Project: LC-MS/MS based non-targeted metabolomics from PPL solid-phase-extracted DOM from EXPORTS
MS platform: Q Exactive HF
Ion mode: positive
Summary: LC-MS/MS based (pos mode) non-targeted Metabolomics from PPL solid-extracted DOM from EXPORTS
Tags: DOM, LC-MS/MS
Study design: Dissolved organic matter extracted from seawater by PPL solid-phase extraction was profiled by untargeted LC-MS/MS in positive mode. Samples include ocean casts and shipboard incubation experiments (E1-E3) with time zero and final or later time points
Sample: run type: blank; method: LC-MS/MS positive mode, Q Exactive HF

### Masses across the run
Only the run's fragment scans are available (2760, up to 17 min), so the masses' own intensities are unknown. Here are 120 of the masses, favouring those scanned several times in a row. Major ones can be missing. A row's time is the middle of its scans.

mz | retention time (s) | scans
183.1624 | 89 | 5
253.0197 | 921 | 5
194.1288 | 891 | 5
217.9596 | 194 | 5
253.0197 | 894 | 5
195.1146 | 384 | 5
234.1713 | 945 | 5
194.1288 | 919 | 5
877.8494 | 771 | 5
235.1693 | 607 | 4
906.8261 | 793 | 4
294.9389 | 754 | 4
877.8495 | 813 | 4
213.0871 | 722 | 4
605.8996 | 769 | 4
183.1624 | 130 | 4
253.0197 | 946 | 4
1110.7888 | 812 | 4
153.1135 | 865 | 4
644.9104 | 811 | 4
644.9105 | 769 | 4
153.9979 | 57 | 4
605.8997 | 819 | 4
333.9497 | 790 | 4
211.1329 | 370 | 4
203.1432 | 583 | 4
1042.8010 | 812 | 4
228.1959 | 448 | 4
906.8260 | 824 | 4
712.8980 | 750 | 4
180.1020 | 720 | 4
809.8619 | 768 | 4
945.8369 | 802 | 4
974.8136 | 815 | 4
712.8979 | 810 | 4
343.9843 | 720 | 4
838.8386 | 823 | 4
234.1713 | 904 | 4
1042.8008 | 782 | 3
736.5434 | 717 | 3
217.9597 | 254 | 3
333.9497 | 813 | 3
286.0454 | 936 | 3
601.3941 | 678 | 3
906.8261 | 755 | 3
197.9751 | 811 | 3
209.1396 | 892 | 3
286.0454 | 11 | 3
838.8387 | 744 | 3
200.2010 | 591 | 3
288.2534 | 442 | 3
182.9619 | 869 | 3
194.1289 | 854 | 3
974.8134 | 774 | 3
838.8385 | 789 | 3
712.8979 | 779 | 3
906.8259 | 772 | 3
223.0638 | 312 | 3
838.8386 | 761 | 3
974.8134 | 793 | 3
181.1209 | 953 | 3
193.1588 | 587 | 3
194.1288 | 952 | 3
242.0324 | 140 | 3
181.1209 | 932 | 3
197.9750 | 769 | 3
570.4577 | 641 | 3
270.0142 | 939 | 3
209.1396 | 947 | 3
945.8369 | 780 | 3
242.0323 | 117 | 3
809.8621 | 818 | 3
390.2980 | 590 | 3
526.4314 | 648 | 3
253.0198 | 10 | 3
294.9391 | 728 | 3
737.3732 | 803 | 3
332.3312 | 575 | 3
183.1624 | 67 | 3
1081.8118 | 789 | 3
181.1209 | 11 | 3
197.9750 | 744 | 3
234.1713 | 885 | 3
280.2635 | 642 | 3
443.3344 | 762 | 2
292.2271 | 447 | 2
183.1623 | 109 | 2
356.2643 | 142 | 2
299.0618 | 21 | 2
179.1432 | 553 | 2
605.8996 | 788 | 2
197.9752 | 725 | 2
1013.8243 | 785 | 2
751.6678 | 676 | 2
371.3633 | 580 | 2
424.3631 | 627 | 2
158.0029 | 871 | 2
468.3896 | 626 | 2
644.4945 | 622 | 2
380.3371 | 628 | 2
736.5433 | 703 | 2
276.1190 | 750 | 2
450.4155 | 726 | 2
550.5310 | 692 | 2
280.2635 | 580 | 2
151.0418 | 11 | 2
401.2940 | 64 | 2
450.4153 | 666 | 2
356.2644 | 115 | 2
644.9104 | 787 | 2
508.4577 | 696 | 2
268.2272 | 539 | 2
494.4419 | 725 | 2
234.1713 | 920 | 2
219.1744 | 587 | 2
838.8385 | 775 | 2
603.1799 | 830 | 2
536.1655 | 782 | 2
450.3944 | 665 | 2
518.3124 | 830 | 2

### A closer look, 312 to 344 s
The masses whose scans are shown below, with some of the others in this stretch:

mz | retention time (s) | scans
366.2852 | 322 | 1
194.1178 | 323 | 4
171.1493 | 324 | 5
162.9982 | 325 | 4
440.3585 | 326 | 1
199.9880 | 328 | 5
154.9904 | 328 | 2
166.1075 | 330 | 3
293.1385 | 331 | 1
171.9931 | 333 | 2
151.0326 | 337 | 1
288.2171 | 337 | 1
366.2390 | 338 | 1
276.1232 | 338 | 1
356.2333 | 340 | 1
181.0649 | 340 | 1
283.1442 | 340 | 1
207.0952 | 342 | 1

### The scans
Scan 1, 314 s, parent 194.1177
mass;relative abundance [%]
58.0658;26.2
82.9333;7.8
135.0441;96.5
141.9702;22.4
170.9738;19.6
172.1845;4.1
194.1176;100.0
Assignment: Composition C11H16NO2+; not identified further. A better scan would help confirm this. (p = 0.98).
Peak formulas, by exact mass: m/z 58.0658 C3H8N+ | m/z 135.0441 C8H7O2+ (loss of C3H9N) | m/z 194.1176 C11H16NO2+ precursor

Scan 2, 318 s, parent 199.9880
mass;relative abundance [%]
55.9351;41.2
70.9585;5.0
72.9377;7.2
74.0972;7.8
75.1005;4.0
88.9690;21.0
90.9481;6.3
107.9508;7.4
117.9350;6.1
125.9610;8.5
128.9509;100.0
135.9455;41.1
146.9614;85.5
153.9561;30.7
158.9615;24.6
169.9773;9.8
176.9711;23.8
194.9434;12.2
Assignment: Likely inorganic or metal-containing ion. (p = 0.80)

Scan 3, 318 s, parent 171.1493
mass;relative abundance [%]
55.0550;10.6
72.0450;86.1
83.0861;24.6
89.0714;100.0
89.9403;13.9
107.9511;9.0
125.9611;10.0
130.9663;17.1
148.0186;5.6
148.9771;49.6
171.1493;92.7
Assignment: Likely formula C9H18N2O ([M+H]+, ion C9H19N2O+). (p = 0.88).
Ranked candidates for C9H18N2O [M+H]+: 0.49 3-Cyclohexyl-1,1-dimethylurea, CN(C)C(=O)NC1CCCCC1 | 0.51 something else
Peak formulas, by exact mass: m/z 55.0550 C4H7+ | m/z 72.0450 C3H6NO+ (loss of C6H13N) | m/z 83.0861 C6H11+ (loss of C3H8N2O) | m/z 89.0714 C3H9N2O+ (loss of C6H10) | m/z 171.1493 C9H19N2O+ precursor

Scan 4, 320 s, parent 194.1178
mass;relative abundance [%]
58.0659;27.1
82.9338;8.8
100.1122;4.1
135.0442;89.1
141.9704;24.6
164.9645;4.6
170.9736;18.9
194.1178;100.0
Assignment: Tentatively (4-carboxyphenyl)methyl-trimethylazanium, C[N+](C)(C)Cc1ccc(C(=O)O)cc1 (C11H16NO2, [M]+). (p = 0.54).
Ranked candidates for C11H16NO2 [M]+: 0.54 (4-carboxyphenyl)methyl-trimethylazanium, C[N+](C)(C)Cc1ccc(C(=O)O)cc1 | 0.06 (3-carboxyphenyl)methyl-trimethylazanium, C[N+](C)(C)Cc1cccc(C(=O)O)c1 | 0.40 something else
Peak formulas, by exact mass: m/z 58.0659 C3H8N+ | m/z 135.0442 C8H7O2+ (loss of C3H9N) | m/z 194.1178 C11H16NO2+ precursor

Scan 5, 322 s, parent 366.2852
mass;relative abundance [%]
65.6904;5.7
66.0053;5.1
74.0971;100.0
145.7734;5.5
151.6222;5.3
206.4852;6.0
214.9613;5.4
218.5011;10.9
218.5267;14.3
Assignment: Composition C18H40NO6+; not identified further. (p = 0.92)

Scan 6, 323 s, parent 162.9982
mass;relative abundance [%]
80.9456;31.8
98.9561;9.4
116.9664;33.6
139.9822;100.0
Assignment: Likely inorganic or metal-containing ion. (p = 0.80)

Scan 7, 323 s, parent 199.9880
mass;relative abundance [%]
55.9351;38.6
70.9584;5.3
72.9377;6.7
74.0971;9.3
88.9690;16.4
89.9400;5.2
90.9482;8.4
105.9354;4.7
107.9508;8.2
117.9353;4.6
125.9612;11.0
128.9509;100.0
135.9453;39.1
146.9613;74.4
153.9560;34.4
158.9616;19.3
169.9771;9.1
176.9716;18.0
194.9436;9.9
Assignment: Likely inorganic or metal-containing ion. (p = 0.80)

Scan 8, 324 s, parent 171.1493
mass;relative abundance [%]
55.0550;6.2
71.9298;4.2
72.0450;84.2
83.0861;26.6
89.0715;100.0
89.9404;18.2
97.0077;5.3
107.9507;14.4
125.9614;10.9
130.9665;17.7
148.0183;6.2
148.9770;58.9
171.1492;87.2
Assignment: Tentatively 3-Cyclohexyl-1,1-dimethylurea, CN(C)C(=O)NC1CCCCC1 or a related isomer (C9H18N2O, [M+H]+). (p = 0.57).
Ranked candidates for C9H18N2O [M+H]+: 0.48 3-Cyclohexyl-1,1-dimethylurea, CN(C)C(=O)NC1CCCCC1 | 0.52 something else
Peak formulas, by exact mass: m/z 55.0550 C4H7+ | m/z 72.0450 C3H6NO+ (loss of C6H13N) | m/z 83.0861 C6H11+ (loss of C3H8N2O) | m/z 89.0715 C3H9N2O+ (loss of C6H10) | m/z 171.1492 C9H19N2O+ precursor

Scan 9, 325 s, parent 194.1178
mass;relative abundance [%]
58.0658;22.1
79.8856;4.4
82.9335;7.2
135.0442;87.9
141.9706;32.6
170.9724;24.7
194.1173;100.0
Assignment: Likely formula C11H15NO2 ([M+H]+, ion C11H16NO2+). A better scan would help confirm this. (p = 0.86).
Ranked candidates for C11H15NO2 [M+H]+: 0.07 1,3-Benzodioxolylbutanamine, CCC(N)Cc1ccc2c(c1)OCO2 | 0.05 CNC(C)Cc1cccc(C(=O)O)c1 (in silico) | 0.88 something else
Peak formulas, by exact mass: m/z 58.0658 C3H8N+ | m/z 135.0442 C8H7O2+ (loss of C3H9N) | m/z 194.1173 C11H16NO2+ precursor

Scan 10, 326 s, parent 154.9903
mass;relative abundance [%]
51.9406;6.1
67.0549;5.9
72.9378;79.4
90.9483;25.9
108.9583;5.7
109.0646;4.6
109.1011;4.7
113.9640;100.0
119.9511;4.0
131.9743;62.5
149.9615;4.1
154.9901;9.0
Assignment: Likely inorganic or metal-containing ion. (p = 0.80)

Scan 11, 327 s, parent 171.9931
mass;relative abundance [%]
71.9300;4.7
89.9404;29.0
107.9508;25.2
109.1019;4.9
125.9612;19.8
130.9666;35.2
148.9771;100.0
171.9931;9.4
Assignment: Likely inorganic or metal-containing ion. (p = 0.80)

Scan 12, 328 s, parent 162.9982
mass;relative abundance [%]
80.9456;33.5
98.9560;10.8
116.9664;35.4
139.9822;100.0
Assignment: Likely inorganic or metal-containing ion. (p = 0.80)

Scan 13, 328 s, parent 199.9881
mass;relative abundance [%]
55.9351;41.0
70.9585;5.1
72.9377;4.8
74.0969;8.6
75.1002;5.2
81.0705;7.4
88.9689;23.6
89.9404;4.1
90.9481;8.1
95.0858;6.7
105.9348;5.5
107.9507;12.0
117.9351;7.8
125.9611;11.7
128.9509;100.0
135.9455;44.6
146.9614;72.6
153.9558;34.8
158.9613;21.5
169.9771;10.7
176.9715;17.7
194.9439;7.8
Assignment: Likely inorganic or metal-containing ion. (p = 0.80)

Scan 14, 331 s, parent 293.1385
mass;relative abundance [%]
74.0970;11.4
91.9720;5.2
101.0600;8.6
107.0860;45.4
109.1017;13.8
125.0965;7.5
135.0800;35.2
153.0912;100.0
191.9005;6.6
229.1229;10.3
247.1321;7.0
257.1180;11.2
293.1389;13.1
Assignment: Likely formula C16H20O5 ([M+H]+, ion C16H21O5+). (p = 0.90).
Peak formulas, by exact mass: m/z 101.0600 C5H9O2+ | m/z 107.0860 C8H11+ | m/z 109.1017 C8H13+ | m/z 125.0965 C8H13O+ | m/z 135.0800 C9H11O+ | m/z 153.0912 C9H13O2+ | m/z 229.1229 C15H17O2+ (loss of CH2O2 + H2O) | m/z 257.1180 C16H17O3+ (loss of 2 H2O) | m/z 293.1389 C16H21O5+ precursor

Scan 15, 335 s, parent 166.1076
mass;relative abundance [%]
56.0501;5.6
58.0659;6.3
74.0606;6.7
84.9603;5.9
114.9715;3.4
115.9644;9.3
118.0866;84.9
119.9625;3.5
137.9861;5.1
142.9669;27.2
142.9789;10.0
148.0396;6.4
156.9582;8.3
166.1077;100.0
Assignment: Composition C6H16NO4+; not identified further. (p = 1.00).
Ranked candidates for C6H15NO4 [M+H]+: 0.45 2-hydroxy-N,N-bis(2-hydroxyethyl)ethanamine oxide, [O-][N+](CCO)(CCO)CCO | 0.55 something else
Peak formulas, by exact mass: m/z 56.0501 C3H6N+ | m/z 58.0659 C3H8N+ | m/z 74.0606 C3H8NO+ (loss of C3H8O3) | m/z 118.0866 C5H12NO2+ (loss of CH4O2) | m/z 166.1077 C6H16NO4+ precursor

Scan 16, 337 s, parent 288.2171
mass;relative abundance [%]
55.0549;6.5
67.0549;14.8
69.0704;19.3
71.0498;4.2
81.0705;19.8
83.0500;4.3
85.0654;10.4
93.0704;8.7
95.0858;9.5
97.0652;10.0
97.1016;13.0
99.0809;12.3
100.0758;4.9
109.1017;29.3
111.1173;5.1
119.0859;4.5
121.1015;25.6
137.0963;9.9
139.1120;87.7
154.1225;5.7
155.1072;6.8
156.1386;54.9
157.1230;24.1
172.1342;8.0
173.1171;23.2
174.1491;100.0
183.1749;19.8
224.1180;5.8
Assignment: Composition C15H30NO4+; not identified further. (p = 0.99).
Peak formulas, by exact mass: m/z 55.0549 C4H7+ | m/z 67.0549 C5H7+ | m/z 69.0704 C5H9+ | m/z 71.0498 C4H7O+ | m/z 81.0705 C6H9+ | m/z 83.0500 C5H7O+ | m/z 85.0654 C5H9O+ | m/z 93.0704 C7H9+ | m/z 95.0858 C7H11+ | m/z 97.0652 C6H9O+ | m/z 97.1016 C7H13+ | m/z 99.0809 C6H11O+ | m/z 100.0758 C5H10NO+ | m/z 109.1017 C8H13+ | m/z 111.1173 C8H15+ | m/z 119.0859 C9H11+ | m/z 121.1015 C9H13+ | m/z 137.0963 C9H13O+ | m/z 139.1120 C9H15O+ | m/z 154.1225 C9H16NO+ | m/z 155.1072 C9H15O2+ | m/z 156.1386 C9H18NO+ | m/z 157.1230 C9H17O2+ | m/z 172.1342 C9H18NO2+ | m/z 173.1171 C9H17O3+ | m/z 174.1491 C9H20NO2+ | m/z 183.1749 C12H23O+

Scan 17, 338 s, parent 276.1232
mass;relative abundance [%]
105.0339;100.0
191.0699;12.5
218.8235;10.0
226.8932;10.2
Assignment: Composition C15H18NO4+; not identified further. (p = 0.92).
Peak formulas, by exact mass: m/z 105.0339 C7H5O+ | m/z 191.0699 C11H11O3+ (loss of C4H7NO)

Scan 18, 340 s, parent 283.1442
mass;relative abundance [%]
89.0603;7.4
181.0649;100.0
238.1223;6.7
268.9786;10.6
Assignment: Likely formula C17H18N2O2 ([M+H]+, ion C17H19N2O2+). (p = 0.83).
Peak formulas, by exact mass: m/z 181.0649 C13H9O+

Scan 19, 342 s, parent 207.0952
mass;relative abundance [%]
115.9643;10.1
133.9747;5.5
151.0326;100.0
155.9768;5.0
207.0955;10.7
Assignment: Likely formula C11H14N2S ([M+H]+, ion C11H15N2S+). (p = 0.90).
Ranked candidates for C11H14N2S [M+H]+: 0.29 2-butylsulfanyl-1H-benzimidazole, CCCCSc1nc2ccccc2[nH]1 | 0.03 2-(2-methylpropylsulfanyl)-1H-benzimidazole, CC(C)CSc1nc2ccccc2[nH]1 | 0.68 something else
Peak formulas, by exact mass: m/z 151.0326 C7H7N2S+ (loss of C4H8) | m/z 207.0955 C11H15N2S+ precursor

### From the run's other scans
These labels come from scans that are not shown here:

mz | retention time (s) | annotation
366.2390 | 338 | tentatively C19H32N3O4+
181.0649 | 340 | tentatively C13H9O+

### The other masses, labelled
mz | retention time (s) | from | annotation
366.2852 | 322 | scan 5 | C18H40NO6+
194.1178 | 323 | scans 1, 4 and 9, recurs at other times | tentatively (4-carboxyphenyl)methyl-trimethylazanium, C11H16NO2 [M]+, usually a lab contaminant (perhaps background, or a peak's tail)
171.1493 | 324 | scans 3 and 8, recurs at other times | tentatively 3-Cyclohexyl-1,1-dimethylurea or an isomer, C9H18N2O [M+H]+ (perhaps background, or a peak's tail)
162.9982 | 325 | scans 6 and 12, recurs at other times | probably an inorganic or metal-containing ion (perhaps background, or a peak's tail)
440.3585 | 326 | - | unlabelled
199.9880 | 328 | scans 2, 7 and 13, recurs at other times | probably an inorganic or metal-containing ion (perhaps background, or a peak's tail)
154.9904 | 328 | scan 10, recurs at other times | probably an inorganic or metal-containing ion (perhaps background, or a peak's tail)
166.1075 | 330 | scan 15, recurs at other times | C6H16NO4+ (perhaps background, or a peak's tail)
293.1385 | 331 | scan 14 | probably C16H20O5 [M+H]+
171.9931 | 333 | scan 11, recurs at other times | probably an inorganic or metal-containing ion (perhaps background, or a peak's tail)
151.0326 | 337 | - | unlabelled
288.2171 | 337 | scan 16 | C15H30NO4+
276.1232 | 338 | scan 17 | C15H18NO4+
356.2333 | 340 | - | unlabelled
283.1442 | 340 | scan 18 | probably C17H18N2O2 [M+H]+
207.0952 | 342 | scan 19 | probably C11H14N2S [M+H]+